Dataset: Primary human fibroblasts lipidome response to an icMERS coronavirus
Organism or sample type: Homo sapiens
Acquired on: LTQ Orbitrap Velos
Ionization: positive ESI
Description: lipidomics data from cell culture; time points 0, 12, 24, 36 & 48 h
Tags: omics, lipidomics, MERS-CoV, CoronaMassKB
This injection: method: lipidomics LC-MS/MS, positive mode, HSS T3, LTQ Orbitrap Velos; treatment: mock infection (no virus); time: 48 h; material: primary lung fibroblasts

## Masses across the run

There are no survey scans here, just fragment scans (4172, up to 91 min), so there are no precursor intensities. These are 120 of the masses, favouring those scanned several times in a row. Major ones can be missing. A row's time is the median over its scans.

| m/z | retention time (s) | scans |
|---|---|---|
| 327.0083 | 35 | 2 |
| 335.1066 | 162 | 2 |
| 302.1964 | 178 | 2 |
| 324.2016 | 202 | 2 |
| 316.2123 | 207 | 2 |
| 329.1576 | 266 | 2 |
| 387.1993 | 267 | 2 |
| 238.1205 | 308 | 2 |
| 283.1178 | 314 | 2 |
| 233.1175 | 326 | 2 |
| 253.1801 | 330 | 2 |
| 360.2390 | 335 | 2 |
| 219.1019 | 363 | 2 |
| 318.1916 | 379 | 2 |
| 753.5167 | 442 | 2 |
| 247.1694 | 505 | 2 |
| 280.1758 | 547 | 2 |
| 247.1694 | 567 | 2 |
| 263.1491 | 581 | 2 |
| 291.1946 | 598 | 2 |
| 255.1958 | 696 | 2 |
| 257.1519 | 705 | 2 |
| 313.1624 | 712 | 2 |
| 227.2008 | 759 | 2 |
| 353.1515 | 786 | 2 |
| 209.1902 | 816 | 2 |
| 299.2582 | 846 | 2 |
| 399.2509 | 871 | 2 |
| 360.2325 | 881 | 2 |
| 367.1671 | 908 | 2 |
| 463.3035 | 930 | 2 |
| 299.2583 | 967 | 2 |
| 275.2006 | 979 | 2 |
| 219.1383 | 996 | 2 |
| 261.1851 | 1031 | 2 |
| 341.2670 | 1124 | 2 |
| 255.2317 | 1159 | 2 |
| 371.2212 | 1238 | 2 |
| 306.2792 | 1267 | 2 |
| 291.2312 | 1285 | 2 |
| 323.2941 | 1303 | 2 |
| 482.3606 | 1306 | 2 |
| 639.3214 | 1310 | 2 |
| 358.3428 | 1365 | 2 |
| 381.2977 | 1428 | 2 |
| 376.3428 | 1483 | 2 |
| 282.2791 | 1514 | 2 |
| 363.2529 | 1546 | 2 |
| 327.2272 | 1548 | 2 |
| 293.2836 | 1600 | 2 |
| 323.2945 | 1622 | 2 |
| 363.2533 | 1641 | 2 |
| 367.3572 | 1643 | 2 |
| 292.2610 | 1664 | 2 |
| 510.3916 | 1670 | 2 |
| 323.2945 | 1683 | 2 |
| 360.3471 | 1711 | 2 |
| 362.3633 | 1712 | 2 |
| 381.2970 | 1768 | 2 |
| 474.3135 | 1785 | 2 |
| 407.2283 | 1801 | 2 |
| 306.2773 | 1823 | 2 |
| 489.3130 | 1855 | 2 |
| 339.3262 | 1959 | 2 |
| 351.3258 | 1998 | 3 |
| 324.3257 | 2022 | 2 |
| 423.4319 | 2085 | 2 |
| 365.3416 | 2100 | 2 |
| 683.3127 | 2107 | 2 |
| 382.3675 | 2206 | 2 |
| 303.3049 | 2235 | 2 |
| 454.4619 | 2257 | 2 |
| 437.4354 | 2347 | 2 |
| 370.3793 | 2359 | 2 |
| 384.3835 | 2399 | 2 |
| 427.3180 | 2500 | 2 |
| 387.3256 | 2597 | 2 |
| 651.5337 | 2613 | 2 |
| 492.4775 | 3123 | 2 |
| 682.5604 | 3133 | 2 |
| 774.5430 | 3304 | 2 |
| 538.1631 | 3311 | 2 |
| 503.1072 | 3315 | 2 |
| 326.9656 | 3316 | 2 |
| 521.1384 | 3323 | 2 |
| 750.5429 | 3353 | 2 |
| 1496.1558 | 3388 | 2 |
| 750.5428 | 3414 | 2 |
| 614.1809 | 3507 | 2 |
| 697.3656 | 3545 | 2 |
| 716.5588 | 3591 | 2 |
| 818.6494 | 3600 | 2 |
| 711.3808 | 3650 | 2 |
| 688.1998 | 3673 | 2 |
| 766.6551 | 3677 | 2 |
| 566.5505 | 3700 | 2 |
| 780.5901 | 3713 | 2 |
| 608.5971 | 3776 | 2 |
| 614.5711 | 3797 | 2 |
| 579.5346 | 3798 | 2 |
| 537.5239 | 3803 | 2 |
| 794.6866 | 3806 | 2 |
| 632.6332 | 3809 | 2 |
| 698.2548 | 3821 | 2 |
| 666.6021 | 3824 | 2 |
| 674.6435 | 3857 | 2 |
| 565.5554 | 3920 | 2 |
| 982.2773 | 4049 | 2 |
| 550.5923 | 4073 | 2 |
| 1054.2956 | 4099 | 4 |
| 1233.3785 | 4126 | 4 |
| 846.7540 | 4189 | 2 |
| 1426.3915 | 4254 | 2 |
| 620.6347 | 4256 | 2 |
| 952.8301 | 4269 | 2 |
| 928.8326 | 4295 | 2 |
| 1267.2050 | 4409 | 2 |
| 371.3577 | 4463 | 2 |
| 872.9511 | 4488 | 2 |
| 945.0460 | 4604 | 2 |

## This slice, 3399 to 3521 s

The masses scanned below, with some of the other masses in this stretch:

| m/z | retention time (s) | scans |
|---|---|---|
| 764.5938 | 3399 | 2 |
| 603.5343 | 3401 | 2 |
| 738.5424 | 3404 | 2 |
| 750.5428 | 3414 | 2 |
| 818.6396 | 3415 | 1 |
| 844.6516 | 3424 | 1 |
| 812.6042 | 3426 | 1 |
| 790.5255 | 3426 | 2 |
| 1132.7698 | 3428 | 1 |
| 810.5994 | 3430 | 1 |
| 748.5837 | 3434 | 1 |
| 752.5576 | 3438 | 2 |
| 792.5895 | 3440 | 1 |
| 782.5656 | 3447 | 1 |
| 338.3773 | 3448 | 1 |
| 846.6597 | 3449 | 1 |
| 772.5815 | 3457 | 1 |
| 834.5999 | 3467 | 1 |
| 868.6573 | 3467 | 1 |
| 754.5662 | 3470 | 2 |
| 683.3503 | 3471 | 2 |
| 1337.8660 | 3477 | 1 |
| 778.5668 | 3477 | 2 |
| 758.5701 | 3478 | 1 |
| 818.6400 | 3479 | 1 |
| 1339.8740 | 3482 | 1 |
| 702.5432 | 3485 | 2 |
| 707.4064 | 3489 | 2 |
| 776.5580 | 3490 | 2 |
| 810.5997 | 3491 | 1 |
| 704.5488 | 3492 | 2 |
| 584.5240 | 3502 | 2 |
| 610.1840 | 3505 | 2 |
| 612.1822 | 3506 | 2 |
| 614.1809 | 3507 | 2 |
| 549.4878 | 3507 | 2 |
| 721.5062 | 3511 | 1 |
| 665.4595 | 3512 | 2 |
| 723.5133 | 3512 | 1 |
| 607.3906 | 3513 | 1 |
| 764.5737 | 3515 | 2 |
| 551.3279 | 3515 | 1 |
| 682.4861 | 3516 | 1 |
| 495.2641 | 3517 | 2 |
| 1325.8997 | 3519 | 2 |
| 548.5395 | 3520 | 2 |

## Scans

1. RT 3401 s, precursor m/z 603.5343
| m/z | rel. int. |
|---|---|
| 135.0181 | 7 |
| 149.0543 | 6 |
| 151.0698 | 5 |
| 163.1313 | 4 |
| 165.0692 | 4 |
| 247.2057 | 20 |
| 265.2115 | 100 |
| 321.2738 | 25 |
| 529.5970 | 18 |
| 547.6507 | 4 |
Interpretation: Best ion formula, uncertain: C39H71O4+. Much of the strong signal is not assigned to this ion.

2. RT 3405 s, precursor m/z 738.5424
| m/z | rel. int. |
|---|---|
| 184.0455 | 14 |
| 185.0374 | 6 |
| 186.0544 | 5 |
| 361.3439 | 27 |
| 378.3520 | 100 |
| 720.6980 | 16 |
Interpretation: Best ion formula, uncertain: C42H77NO7P+. A better scan would help confirm this.

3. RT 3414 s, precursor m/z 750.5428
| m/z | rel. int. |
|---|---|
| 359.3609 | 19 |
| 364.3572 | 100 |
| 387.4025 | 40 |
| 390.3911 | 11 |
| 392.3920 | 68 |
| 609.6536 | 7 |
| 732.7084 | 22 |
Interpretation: Ion formula C43H77NO7P+; adduct and structure open. A better scan would help confirm this.

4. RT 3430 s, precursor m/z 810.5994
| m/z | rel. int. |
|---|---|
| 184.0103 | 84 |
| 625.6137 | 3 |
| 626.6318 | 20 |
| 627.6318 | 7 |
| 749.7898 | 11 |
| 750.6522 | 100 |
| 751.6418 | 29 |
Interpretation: Best ion formula, uncertain: C46H85NO8P+. Much of the strong signal is not assigned to this ion.

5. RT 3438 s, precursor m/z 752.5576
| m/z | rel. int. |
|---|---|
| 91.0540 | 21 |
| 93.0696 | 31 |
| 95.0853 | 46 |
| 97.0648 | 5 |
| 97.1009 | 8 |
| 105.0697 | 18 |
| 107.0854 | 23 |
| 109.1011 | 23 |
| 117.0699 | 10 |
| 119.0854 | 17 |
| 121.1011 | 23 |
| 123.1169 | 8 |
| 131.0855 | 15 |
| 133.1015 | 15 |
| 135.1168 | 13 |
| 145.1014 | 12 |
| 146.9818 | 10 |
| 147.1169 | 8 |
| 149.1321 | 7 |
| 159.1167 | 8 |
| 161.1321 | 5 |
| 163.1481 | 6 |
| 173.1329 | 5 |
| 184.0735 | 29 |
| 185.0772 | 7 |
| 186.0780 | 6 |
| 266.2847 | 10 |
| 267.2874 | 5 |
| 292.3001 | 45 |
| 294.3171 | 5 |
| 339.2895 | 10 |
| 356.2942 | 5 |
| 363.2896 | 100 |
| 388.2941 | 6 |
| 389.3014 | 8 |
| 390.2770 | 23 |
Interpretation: Small ions: 121.1011 C9H13+, 109.1011 C8H13+, 107.0854 C8H11+, 95.0853 C7H11+, 93.0696 C7H9+.

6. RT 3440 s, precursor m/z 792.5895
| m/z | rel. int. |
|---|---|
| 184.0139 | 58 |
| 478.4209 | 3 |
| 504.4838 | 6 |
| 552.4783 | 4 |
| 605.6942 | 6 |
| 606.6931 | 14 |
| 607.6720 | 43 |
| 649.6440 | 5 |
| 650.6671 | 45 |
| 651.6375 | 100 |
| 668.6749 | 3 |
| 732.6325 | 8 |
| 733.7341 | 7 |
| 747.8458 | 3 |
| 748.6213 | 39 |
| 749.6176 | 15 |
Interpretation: Best ion formula, uncertain: C46H83NO7P+.

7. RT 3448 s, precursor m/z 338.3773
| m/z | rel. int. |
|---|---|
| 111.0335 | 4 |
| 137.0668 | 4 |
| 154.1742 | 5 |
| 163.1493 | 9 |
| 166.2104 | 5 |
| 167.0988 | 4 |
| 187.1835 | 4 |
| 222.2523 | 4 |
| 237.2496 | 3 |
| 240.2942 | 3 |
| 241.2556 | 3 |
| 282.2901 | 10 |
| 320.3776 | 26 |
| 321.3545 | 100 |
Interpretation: Best ion formula, uncertain: C23H48N+. A better scan would help confirm this.

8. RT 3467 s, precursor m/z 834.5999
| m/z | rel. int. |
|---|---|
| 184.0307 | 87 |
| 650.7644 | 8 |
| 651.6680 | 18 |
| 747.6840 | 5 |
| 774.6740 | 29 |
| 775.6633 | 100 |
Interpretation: Best ion formula, uncertain: C48H85NO8P+. A better scan would help confirm this. Much of the strong signal is not assigned to this ion.

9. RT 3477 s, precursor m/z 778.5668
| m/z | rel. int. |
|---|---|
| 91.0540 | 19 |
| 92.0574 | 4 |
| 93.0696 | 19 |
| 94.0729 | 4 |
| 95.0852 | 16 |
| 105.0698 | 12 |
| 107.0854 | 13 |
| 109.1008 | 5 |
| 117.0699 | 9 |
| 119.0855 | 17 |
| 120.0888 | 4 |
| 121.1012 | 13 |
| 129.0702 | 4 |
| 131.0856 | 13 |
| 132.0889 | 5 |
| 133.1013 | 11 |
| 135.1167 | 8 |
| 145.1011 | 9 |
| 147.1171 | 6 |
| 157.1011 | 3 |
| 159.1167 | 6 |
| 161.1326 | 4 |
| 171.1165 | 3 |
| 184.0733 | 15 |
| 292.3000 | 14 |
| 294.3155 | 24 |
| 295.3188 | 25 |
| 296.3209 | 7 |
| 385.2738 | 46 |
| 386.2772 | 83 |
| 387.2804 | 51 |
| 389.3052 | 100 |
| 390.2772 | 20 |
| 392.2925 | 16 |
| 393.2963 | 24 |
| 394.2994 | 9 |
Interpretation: Small ions: 121.1012 C9H13+, 119.0855 C9H11+, 95.0852 C7H11+, 93.0696 C7H9+, 91.0540 C7H7+.

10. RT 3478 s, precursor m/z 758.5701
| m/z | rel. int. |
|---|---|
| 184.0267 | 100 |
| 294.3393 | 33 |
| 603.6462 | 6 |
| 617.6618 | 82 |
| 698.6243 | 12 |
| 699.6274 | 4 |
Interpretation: Best ion formula, uncertain: C42H81NO8P+. A better scan would help confirm this. Much of the strong signal is not assigned to this ion.

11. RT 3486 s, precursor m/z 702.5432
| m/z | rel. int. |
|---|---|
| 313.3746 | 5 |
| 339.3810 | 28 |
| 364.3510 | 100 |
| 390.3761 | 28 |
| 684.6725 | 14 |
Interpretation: Ion formula C39H77NO7P+; adduct and structure open. A better scan would help confirm this. Much of the strong signal is not assigned to this ion.

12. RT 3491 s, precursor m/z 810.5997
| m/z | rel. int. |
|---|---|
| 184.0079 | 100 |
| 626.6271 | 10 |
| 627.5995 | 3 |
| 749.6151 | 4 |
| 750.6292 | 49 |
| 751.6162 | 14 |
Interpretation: Best ion formula, uncertain: C46H85NO8P+. A better scan would help confirm this.

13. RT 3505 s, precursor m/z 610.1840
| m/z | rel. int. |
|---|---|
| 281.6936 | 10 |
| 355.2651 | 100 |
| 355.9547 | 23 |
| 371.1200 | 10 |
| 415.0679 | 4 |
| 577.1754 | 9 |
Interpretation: Reads as siloxane background ion. A better scan would help confirm this.

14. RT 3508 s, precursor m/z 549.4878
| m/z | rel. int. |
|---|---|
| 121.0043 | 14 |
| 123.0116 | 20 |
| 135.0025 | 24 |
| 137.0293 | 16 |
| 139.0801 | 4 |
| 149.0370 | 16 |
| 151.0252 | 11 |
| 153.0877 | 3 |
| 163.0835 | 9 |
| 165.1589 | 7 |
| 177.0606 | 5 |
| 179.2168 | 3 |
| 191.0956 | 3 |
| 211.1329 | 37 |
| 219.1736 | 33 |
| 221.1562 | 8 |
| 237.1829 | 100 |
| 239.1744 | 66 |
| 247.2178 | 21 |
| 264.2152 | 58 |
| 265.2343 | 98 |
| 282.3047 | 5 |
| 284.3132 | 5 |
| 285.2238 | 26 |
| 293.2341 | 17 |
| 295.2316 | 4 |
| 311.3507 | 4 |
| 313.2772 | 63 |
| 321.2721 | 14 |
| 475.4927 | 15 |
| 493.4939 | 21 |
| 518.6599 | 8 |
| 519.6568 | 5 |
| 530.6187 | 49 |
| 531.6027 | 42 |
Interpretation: Best ion formula, uncertain: C35H65O4+. A better scan would help confirm this. Much of the strong signal is not assigned to this ion.

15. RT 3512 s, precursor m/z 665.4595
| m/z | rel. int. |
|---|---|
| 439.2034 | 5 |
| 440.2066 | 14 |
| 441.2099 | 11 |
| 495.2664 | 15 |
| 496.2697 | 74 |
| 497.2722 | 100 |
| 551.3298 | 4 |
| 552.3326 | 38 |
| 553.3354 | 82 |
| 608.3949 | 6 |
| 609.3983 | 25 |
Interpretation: Losses from the precursor: C4H8 to 609.3983. Best ion formula, uncertain: C42H64O4P+. What was isolated is the M+2 isotope of that ion.

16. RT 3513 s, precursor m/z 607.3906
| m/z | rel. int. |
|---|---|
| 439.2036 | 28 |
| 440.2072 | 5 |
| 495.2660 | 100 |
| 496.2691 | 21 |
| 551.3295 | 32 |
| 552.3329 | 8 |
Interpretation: Losses from the precursor: C4H8 to 551.3295. C38H56O4P+; most likely C38H55O4P as [M+H]+. No structure assigned. Likely class: Organic phosphoric acids and derivatives.
Structure candidates for C38H55O4P [M+H]+, most likely first:
- CC(C)(C)c1ccc(OP(=O)(Oc2ccc(C(C)(C)C)cc2C(C)(C)C)Oc2ccc(C(C)(C)C)cc2C(C)(C)C)cc1 (in silico) (0.20)
- none of these (0.80)

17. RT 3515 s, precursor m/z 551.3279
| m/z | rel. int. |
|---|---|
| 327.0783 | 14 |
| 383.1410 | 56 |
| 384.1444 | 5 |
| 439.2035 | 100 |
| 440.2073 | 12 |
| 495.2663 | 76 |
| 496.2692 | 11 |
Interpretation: Losses from the precursor: C4H8 to 495.2663. [M+H]+ of C34H47O4P; a weak lead is bis(2,4-ditert-butylphenyl) phenyl phosphate, CC(C)(C)c1ccc(OP(=O)(Oc2ccccc2)Oc2ccc(C(C)(C)C)cc2C(C)(C)C)c(C(C)(C)C)c1 or something close to it. Likely class: Organic phosphoric acids and derivatives.
Structure candidates for C34H47O4P [M+H]+, most likely first:
- bis(2,4-ditert-butylphenyl) phenyl phosphate, CC(C)(C)c1ccc(OP(=O)(Oc2ccccc2)Oc2ccc(C(C)(C)C)cc2C(C)(C)C)c(C(C)(C)C)c1 (0.34)
- none of these (0.66)

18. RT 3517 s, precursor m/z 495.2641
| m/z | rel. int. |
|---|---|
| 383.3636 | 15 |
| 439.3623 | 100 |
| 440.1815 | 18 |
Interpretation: Ion formula C30H40O4P+; adduct and structure open. A better scan would help confirm this. Much of the strong signal is not assigned to this ion.

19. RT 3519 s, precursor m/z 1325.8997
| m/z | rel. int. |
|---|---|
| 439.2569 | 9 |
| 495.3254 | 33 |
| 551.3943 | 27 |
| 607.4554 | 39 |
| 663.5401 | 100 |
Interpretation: Best ion formula, uncertain: C84H127O8P2+. This ion alone may not settle the call. Much of the strong signal is not assigned to this ion.

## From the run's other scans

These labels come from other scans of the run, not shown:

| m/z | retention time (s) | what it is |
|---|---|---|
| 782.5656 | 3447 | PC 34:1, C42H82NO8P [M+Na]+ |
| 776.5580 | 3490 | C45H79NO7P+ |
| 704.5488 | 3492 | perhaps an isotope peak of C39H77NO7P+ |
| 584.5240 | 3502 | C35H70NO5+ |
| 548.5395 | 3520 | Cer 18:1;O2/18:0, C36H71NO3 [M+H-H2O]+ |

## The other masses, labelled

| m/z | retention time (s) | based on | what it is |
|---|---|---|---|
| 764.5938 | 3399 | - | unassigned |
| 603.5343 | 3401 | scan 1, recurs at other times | tentatively C39H71O4+ (the spectrum may be mixed) (perhaps background, or a peak's tail) |
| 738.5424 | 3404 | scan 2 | tentatively C42H77NO7P+ |
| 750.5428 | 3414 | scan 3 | probably C43H77NO7P+ |
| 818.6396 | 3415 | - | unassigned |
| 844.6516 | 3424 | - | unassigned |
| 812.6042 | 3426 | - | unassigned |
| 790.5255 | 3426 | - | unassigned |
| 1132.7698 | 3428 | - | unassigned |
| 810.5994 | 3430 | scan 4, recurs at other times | tentatively C46H85NO8P+ (the spectrum may be mixed) (perhaps background, or a peak's tail) |
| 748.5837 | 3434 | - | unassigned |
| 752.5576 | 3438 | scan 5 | unassigned |
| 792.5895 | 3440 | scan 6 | tentatively C46H83NO7P+ |
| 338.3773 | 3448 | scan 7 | tentatively C23H48N+ |
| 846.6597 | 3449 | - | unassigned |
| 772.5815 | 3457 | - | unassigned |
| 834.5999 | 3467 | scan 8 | tentatively C48H85NO8P+ (the spectrum may be mixed) |
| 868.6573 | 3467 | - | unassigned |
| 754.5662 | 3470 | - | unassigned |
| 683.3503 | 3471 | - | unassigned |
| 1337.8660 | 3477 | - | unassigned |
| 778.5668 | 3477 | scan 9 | unassigned |
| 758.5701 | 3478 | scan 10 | tentatively C42H81NO8P+ (the spectrum may be mixed) |
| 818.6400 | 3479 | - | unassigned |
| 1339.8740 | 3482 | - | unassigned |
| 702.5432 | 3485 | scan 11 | probably C39H77NO7P+ (the spectrum may be mixed) |
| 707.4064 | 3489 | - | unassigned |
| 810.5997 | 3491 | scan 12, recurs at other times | tentatively C46H85NO8P+ (perhaps background, or a peak's tail) |
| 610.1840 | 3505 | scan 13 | probably a siloxane background ion |
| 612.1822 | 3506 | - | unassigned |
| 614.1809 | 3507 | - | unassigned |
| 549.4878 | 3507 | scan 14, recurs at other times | tentatively C35H65O4+ (the spectrum may be mixed) (perhaps background, or a peak's tail) |
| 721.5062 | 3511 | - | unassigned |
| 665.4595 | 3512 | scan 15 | perhaps an isotope peak of C42H64O4P+ |
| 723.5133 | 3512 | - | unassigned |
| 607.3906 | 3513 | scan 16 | probably C38H55O4P [M+H]+ |
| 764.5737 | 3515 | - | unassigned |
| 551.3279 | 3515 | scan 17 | tentatively bis(2,4-ditert-butylphenyl) phenyl phosphate or an isomer, C34H47O4P [M+H]+, usually a lab contaminant |
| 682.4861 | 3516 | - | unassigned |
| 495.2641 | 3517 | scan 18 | probably C30H40O4P+ (the spectrum may be mixed) |
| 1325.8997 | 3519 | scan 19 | tentatively C84H127O8P2+ (the spectrum may be mixed) |